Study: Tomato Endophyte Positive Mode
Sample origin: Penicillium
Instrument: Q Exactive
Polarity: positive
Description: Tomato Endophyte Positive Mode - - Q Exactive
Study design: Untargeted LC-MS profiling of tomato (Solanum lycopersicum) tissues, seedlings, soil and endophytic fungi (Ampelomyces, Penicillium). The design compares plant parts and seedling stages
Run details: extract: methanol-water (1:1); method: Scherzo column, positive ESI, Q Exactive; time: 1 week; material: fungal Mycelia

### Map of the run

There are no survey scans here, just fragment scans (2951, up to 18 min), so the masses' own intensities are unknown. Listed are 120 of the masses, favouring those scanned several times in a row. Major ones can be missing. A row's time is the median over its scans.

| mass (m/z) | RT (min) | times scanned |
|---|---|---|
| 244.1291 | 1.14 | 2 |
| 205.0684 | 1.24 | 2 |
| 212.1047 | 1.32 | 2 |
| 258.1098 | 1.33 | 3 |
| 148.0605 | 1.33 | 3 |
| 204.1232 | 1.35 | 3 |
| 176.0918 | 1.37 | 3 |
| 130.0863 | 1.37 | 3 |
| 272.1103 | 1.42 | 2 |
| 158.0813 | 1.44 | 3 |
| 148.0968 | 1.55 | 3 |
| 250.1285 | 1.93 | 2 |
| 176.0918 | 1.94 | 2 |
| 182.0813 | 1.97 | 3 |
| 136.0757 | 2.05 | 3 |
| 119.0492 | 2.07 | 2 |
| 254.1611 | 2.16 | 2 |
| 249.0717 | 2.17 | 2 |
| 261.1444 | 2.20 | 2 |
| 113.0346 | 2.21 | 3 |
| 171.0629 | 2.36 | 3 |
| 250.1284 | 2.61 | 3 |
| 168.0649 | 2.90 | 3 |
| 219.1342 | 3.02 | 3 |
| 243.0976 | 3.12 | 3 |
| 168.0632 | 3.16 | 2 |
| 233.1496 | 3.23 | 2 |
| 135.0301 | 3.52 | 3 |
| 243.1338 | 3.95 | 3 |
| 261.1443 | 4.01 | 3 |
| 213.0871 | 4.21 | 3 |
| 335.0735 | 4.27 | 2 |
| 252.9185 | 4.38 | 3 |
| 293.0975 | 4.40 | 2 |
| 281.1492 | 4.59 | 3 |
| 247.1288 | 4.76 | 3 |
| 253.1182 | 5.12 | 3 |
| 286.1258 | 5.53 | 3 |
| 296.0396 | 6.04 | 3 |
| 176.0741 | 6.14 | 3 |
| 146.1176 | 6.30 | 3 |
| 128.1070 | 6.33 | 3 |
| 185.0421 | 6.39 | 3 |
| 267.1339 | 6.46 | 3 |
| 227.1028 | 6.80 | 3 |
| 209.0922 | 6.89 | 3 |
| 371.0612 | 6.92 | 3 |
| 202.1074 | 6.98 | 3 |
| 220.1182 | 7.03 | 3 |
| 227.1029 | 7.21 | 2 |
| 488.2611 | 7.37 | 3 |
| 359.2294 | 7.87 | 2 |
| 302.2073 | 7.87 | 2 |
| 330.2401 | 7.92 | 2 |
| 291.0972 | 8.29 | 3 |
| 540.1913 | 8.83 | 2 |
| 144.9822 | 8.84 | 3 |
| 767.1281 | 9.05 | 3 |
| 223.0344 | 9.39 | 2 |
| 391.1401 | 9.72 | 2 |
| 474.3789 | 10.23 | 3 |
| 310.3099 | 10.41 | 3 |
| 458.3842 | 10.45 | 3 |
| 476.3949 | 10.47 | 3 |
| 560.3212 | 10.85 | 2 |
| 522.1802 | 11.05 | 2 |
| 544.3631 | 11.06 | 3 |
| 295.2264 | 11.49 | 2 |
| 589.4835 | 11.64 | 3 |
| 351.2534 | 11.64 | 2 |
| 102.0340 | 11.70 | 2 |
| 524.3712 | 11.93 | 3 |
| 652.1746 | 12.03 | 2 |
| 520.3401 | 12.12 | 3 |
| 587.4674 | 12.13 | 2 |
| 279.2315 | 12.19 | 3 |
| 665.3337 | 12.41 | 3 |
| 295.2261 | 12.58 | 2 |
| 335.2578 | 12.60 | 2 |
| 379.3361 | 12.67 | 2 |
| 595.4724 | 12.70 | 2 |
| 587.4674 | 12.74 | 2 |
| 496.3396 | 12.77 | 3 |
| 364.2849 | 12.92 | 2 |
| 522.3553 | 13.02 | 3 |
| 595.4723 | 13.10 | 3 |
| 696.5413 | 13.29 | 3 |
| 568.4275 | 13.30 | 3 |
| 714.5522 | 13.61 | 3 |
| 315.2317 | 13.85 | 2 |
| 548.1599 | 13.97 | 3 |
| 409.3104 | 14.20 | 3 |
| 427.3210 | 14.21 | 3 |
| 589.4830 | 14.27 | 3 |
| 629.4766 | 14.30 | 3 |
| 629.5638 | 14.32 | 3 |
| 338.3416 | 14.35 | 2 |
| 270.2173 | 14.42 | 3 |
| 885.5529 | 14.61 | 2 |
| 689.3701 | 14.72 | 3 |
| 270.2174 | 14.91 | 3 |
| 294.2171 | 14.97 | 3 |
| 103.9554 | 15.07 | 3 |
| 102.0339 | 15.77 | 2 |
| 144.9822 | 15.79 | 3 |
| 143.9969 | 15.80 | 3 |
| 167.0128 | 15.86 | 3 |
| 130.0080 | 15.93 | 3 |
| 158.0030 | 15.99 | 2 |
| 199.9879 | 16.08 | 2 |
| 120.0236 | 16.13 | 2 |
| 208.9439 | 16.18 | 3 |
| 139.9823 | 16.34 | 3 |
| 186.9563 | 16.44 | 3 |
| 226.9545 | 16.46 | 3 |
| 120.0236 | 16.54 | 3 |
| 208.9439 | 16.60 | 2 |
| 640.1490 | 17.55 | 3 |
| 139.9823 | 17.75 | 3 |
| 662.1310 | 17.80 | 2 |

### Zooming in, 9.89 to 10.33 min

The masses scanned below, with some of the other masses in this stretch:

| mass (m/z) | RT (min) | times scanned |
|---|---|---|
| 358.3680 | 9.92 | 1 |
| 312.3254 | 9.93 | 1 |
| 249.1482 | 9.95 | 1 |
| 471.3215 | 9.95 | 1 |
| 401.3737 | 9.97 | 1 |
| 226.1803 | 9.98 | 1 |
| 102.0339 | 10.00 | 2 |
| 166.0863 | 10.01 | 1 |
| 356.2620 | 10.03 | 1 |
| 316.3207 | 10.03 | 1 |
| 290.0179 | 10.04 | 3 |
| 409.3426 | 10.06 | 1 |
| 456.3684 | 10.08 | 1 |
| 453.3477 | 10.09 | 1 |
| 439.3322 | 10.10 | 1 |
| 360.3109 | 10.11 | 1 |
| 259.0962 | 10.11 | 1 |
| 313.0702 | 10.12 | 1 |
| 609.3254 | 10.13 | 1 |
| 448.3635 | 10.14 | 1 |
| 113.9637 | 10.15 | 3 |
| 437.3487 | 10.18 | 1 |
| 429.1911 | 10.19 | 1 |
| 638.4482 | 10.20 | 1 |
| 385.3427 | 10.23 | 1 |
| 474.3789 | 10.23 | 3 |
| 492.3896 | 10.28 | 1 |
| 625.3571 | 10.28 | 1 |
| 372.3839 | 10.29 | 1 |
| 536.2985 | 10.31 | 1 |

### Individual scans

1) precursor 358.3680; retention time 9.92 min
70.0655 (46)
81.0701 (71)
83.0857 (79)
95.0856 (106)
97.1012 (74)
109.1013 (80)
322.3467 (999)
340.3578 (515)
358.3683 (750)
C22H48NO2+; most likely C22H47NO2 as [M+H]+. No structure assigned.
Annotated peaks:
70.0655 C4H8N+
81.0701 C6H9+
83.0857 C6H11+
95.0856 C7H11+
97.1012 C7H13+
109.1013 C8H13+
322.3467 C22H44N+
340.3578 C22H46NO+
358.3683 C22H48NO2+ precursor

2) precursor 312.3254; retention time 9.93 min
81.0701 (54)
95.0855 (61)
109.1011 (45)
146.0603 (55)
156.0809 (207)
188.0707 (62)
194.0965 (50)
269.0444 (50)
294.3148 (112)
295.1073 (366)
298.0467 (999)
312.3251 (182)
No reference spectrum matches. No formula scored well. Precursor loses H2O to 294.3148. Fragments with one fitting formula: 95.0855 C7H11+, 81.0701 C6H9+.

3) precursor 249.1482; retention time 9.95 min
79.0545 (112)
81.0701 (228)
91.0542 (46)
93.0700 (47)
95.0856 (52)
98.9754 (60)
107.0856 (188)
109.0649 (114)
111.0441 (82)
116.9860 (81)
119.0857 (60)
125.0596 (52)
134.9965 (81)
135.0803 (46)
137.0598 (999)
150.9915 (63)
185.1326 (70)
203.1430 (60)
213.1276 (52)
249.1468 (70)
Ion formula C15H21O3+; adduct and structure open.
Annotated peaks:
79.0545 C6H7+
81.0701 C6H9+
91.0542 C7H7+
93.0700 C7H9+
95.0856 C7H11+
107.0856 C8H11+
109.0649 C7H9O+
111.0441 C6H7O2+
119.0857 C9H11+
125.0596 C7H9O2+
135.0803 C9H11O+
137.0598 C8H9O2+
185.1326 C14H17+
203.1430 C14H19O+
213.1276 C15H17O+
249.1468 C15H21O3+ precursor

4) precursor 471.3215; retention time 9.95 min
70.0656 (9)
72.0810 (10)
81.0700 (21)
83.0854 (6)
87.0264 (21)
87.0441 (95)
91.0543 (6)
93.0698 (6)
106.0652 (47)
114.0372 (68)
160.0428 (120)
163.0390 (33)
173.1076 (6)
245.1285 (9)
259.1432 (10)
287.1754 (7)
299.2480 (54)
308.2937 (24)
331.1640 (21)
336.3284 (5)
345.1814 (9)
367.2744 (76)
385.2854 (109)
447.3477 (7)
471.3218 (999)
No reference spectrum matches. No formula scored well. Fragments with one fitting formula: 173.1076 C11H13N2+, 106.0652 C7H8N+, 93.0698 C7H9+, 91.0543 C7H7+, 87.0441 C4H7O2+, 83.0854 C6H11+, 81.0700 C6H9+, 72.0810 C4H10N+, 70.0656 C4H8N+.

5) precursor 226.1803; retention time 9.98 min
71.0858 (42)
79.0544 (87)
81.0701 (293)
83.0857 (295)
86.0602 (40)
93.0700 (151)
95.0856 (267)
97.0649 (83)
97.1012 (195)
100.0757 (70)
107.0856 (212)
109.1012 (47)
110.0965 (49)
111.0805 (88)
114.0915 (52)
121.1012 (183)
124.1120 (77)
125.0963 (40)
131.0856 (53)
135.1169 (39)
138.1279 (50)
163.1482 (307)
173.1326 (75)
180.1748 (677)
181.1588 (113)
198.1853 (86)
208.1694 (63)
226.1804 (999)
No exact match. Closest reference: Brassylic acid, O=C(O)CCCCCCCCCCCC(=O)O ([M+H-H2O]+ 227.1642), shifted by -0.9840 (+HN -O). (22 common, 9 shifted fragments) Ion formula C13H24NO2+. Probably O replaced by NH (such as acid to amide); the site is not known. Treat the relationship as a lead only.
Annotated peaks:
79.0544 C6H7+
81.0701 C6H9+
83.0857 C6H11+
93.0700 C7H9+
95.0856 C7H11+
97.0649 C6H9O+
97.1012 C7H13+
100.0757 C5H10NO+
107.0856 C8H11+
109.1012 C8H13+
110.0965 C7H12N+
111.0805 C7H11O+
114.0915 C6H12NO+
121.1012 C9H13+
124.1120 C8H14N+
125.0963 C8H13O+
131.0856 C10H11+
135.1169 C10H15+
138.1279 C9H16N+
163.1482 C12H19+
173.1326 C13H17+
180.1748 C12H22N+
181.1588 C12H21O+
208.1694 C13H22NO+
226.1804 C13H24NO2+ precursor

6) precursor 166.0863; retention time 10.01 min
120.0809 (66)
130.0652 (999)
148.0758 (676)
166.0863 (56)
C9H12NO2+; most likely C9H11NO2 as [M+H]+. No structure assigned.
Structure candidates for C9H11NO2 [M+H]+, most likely first:
2-(Ethylamino)benzoic acid, CCNc1ccccc1C(=O)O, p=37%
2-(Dimethylamino)benzoic acid, CN(C)c1ccccc1C(=O)O, p=6%
other, p=57%
Annotated peaks:
120.0809 C8H10N+
130.0652 C9H8N+
148.0758 C9H10NO+
166.0863 C9H12NO2+ precursor

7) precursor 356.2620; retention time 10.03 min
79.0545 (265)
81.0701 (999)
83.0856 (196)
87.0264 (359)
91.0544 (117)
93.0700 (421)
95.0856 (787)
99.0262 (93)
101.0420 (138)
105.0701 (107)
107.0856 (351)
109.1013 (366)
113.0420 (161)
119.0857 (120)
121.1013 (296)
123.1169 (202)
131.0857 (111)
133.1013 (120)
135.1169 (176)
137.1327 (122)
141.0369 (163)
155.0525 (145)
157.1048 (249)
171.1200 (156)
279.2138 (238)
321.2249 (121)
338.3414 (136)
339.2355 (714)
Precursor ion composition C20H38NO2S+; no structure assigned.
Annotated peaks:
79.0545 C6H7+
81.0701 C6H9+
83.0856 C6H11+
87.0264 C4H7S+
91.0544 C7H7+
93.0700 C7H9+
95.0856 C7H11+
99.0262 C5H7S+
101.0420 C5H9S+
105.0701 C8H9+
107.0856 C8H11+
109.1013 C8H13+
113.0420 C6H9S+
119.0857 C9H11+
121.1013 C9H13+
123.1169 C9H15+
131.0857 C10H11+
133.1013 C10H13+
135.1169 C10H15+
137.1327 C10H17+
141.0369 C7H9OS+
155.0525 C8H11OS+
157.1048 C9H17S+
171.1200 C10H19S+
279.2138 C18H31S+
321.2249 C20H33OS+
339.2355 C20H35O2S+

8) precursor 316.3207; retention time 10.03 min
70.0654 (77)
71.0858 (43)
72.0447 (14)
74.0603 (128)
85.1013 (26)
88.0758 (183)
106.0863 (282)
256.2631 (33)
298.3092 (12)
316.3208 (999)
Formula C19H41NO2 ([M+H]+), rings plus double bonds: 0. No structure assigned.
Annotated peaks:
70.0654 C4H8N+
71.0858 C5H11+
72.0447 C3H6NO+
74.0603 C3H8NO+
85.1013 C6H13+
88.0758 C4H10NO+
106.0863 C4H12NO2+
256.2631 C16H34NO+
316.3208 C19H42NO2+ precursor

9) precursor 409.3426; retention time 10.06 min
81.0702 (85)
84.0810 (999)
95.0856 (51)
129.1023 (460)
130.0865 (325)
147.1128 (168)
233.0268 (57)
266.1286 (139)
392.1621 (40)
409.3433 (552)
C24H45N2O3+; most likely C24H44N2O3 as [M+H]+. No structure assigned. Likely class: Carboxylic acids and derivatives.
Annotated peaks:
81.0702 C6H9+
84.0810 C5H10N+
95.0856 C7H11+
129.1023 C6H13N2O+
130.0865 C6H12NO2+
147.1128 C6H15N2O2+
409.3433 C24H45N2O3+ precursor

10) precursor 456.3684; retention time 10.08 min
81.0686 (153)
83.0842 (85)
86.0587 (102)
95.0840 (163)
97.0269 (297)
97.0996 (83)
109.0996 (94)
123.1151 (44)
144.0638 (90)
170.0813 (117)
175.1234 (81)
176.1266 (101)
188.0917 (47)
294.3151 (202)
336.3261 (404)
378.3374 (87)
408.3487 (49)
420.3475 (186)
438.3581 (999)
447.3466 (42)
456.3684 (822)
Ion formula C26H50NO5+; adduct and structure open. Another ion of the same compound would help confirm this.
Annotated peaks:
170.0813 C8H12NO3+
188.0917 C8H14NO4+
294.3151 C20H40N+
336.3261 C22H42NO+
378.3374 C24H44NO2+
408.3487 C25H46NO3+
420.3475 C26H46NO3+
438.3581 C26H48NO4+
456.3684 C26H50NO5+ precursor

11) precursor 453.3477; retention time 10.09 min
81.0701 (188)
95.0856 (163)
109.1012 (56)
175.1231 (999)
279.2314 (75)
Ion formula probably C29H45N2O2+.
Annotated peaks:
81.0701 C6H9+
95.0856 C7H11+
109.1012 C8H13+
175.1231 C11H15N2+
279.2314 C18H31O2+

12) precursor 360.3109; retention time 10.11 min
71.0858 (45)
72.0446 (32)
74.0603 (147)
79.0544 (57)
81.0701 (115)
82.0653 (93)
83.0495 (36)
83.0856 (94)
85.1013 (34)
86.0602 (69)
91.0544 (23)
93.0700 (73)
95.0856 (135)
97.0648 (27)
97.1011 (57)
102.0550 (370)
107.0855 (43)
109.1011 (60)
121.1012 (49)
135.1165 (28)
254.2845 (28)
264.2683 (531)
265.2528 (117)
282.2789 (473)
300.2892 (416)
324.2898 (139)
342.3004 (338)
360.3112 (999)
C20H42NO4+; most likely C20H41NO4 as [M+H]+. No structure assigned.
Structure candidates for C20H41NO4 [M+H]+, most likely first:
[(2S,3S,4R)-2-amino-3,4-dihydroxyoctadecyl] acetate, CCCCCCCCCCCCCCC(O)C(O)C(N)COC(C)=O, p=28%
other, p=72%
Annotated peaks:
71.0858 C5H11+
72.0446 C3H6NO+
74.0603 C3H8NO+
79.0544 C6H7+
81.0701 C6H9+
82.0653 C5H8N+
83.0495 C5H7O+
83.0856 C6H11+
85.1013 C6H13+
86.0602 C4H8NO+
91.0544 C7H7+
93.0700 C7H9+
95.0856 C7H11+
97.0648 C6H9O+
97.1011 C7H13+
102.0550 C4H8NO2+
107.0855 C8H11+
109.1011 C8H13+
121.1012 C9H13+
135.1165 C10H15+
254.2845 C17H36N+
264.2683 C18H34N+
265.2528 C18H33O+
282.2789 C18H36NO+
300.2892 C18H38NO2+
324.2898 C20H38NO2+
342.3004 C20H40NO3+
360.3112 C20H42NO4+ precursor

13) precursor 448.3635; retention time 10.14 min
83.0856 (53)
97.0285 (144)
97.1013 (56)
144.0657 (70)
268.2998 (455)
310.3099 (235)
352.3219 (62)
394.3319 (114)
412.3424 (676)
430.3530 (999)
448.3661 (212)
C24H50NO6+; most likely C24H49NO6 as [M+H]+. No structure assigned.
Structure candidates for C24H49NO6 [M+H]+, most likely first:
CCCCCCCCCCCCCCCC(O)C(C)NC(C=O)C(O)C(O)C(O)CO (in silico), p=10%
CCCCCCCCCCCCCCCCC(O)CNC(C=O)C(O)C(O)C(O)CO (in silico), p=7%
CCCCCCCCCCCCCCCC(O)CCNC1C(O)OC(CO)C(O)C1O, p=4%
other, p=79%
Annotated peaks:
83.0856 C6H11+
97.0285 C5H5O2+
97.1013 C7H13+
144.0657 C6H10NO3+
268.2998 C18H38N+
310.3099 C20H40NO+
352.3219 C22H42NO2+
394.3319 C24H44NO3+
412.3424 C24H46NO4+
430.3530 C24H48NO5+
448.3661 C24H50NO6+ precursor

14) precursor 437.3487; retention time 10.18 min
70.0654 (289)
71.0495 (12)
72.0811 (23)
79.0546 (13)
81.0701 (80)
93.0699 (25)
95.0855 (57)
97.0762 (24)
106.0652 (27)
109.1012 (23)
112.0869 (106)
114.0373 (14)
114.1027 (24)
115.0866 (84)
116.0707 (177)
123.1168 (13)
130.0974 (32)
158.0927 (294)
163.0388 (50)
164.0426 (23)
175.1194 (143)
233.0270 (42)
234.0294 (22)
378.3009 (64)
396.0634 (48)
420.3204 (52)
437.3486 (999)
C24H45N4O3+; most likely C24H44N4O3 as [M+H]+. No structure assigned. Likely class: Carboxylic acids and derivatives.
Annotated peaks:
70.0654 C4H8N+
71.0495 C4H7O+
72.0811 C4H10N+
79.0546 C6H7+
81.0701 C6H9+
93.0699 C7H9+
95.0855 C7H11+
97.0762 C5H9N2+
106.0652 C7H8N+
109.1012 C8H13+
112.0869 C5H10N3+
114.1027 C5H12N3+
115.0866 C5H11N2O+
116.0707 C5H10NO2+
123.1168 C9H15+
130.0974 C5H12N3O+
158.0927 C6H12N3O2+
163.0388 C9H7O3+
175.1194 C6H15N4O2+
378.3009 C23H40NO3+
437.3486 C24H45N4O3+ precursor

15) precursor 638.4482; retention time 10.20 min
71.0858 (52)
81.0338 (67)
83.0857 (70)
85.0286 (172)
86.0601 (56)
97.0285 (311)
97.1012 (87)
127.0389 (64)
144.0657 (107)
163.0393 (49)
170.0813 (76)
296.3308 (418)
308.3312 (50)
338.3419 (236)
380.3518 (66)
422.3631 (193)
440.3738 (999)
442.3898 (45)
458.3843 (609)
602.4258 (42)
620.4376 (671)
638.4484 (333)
Ion formula probably C32H64NO11+.
Annotated peaks:
71.0858 C5H11+
81.0338 C5H5O+
83.0857 C6H11+
85.0286 C4H5O2+
86.0601 C4H8NO+
97.0285 C5H5O2+
97.1012 C7H13+
127.0389 C6H7O3+
144.0657 C6H10NO3+
163.0393 C9H7O3+
170.0813 C8H12NO3+
296.3308 C20H42N+
308.3312 C21H42N+
338.3419 C22H44NO+
380.3518 C24H46NO2+
440.3738 C26H50NO4+
442.3898 C26H52NO4+
458.3843 C26H52NO5+
602.4258 C32H60NO9+
620.4376 C32H62NO10+
638.4484 C32H64NO11+ precursor

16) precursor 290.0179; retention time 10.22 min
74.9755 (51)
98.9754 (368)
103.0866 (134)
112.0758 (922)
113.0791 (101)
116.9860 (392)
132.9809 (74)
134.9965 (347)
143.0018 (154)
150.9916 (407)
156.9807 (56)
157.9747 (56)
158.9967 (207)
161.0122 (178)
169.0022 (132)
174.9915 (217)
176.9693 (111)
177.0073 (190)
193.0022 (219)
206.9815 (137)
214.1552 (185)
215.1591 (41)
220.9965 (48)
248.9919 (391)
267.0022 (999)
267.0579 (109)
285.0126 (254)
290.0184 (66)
Reads as metal adduct ion.

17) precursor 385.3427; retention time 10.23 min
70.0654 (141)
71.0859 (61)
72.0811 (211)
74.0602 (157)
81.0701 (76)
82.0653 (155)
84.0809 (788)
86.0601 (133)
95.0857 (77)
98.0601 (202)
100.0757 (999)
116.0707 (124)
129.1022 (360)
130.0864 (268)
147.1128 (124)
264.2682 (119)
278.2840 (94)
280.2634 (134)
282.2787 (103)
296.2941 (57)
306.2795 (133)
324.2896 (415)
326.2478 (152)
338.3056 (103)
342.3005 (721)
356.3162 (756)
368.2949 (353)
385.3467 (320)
C22H45N2O3+; most likely C22H44N2O3 as [M+H]+. No structure assigned.
Annotated peaks:
70.0654 C4H8N+
71.0859 C5H11+
72.0811 C4H10N+
74.0602 C3H8NO+
81.0701 C6H9+
82.0653 C5H8N+
84.0809 C5H10N+
86.0601 C4H8NO+
95.0857 C7H11+
98.0601 C5H8NO+
100.0757 C5H10NO+
116.0707 C5H10NO2+
129.1022 C6H13N2O+
130.0864 C6H12NO2+
147.1128 C6H15N2O2+
264.2682 C18H34N+
278.2840 C19H36N+
280.2634 C18H34NO+
282.2787 C18H36NO+
296.2941 C19H38NO+
306.2795 C20H36NO+
324.2896 C20H38NO2+
338.3056 C21H40NO2+
342.3005 C20H40NO3+
356.3162 C21H42NO3+
385.3467 C22H45N2O3+ precursor

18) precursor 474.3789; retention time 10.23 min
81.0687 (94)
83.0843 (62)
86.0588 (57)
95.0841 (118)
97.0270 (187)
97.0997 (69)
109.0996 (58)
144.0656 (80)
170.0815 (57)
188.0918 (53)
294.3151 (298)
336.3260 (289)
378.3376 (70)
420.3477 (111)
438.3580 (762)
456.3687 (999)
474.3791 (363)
Ion formula C26H52NO6+; adduct and structure open.
Annotated peaks:
144.0656 C6H10NO3+
170.0815 C8H12NO3+
188.0918 C8H14NO4+
294.3151 C20H40N+
336.3260 C22H42NO+
378.3376 C24H44NO2+
420.3477 C26H46NO3+
438.3580 C26H48NO4+
456.3687 C26H50NO5+
474.3791 C26H52NO6+ precursor

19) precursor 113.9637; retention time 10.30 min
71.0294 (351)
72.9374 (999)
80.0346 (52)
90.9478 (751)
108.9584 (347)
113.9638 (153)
Reads as iron adduct ion (FeC2H4NO+).

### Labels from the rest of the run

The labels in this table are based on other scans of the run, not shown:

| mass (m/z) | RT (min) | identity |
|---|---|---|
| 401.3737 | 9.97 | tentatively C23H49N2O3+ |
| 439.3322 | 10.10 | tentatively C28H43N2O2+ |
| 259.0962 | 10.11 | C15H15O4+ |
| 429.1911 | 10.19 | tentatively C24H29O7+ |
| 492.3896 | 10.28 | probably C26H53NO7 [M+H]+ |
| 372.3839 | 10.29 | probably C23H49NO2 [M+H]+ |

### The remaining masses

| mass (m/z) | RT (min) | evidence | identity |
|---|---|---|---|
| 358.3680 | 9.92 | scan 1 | probably C22H47NO2 [M+H]+ |
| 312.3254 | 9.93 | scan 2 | unknown |
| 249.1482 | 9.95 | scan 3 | C15H21O3+ |
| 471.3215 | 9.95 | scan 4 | unknown |
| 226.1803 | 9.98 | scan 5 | C13H24NO2+ |
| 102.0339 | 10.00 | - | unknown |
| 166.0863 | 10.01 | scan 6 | probably C9H11NO2 [M+H]+ |
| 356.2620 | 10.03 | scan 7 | C20H38NO2S+ |
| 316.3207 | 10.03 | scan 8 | probably C19H41NO2 [M+H]+ |
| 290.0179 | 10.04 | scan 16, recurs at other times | probably a metal adduct ion (perhaps background, or a peak's tail) |
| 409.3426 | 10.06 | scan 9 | probably C24H44N2O3 [M+H]+ |
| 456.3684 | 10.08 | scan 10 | probably C26H50NO5+ |
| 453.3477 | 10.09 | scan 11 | tentatively C29H45N2O2+ |
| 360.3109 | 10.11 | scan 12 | probably C20H41NO4 [M+H]+ |
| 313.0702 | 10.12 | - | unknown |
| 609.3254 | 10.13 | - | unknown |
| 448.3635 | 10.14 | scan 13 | probably C24H49NO6 [M+H]+ |
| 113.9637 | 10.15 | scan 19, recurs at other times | probably an iron adduct ion (perhaps background, or a peak's tail) |
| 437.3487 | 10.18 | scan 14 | probably C24H44N4O3 [M+H]+ |
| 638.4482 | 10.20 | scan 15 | tentatively C32H64NO11+ |
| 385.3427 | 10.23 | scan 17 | probably C22H44N2O3 [M+H]+ |
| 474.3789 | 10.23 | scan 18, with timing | probably [M+H-H2O]+ of the molecule that gives 492.3896 (C26H53NO7) |
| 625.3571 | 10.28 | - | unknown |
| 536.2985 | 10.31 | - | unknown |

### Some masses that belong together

- At 10.28 min, 2 masses probably come from one molecule, C26H53NO7: 492.3896 [M+H]+ and 474.3789 [M+H-H2O]+.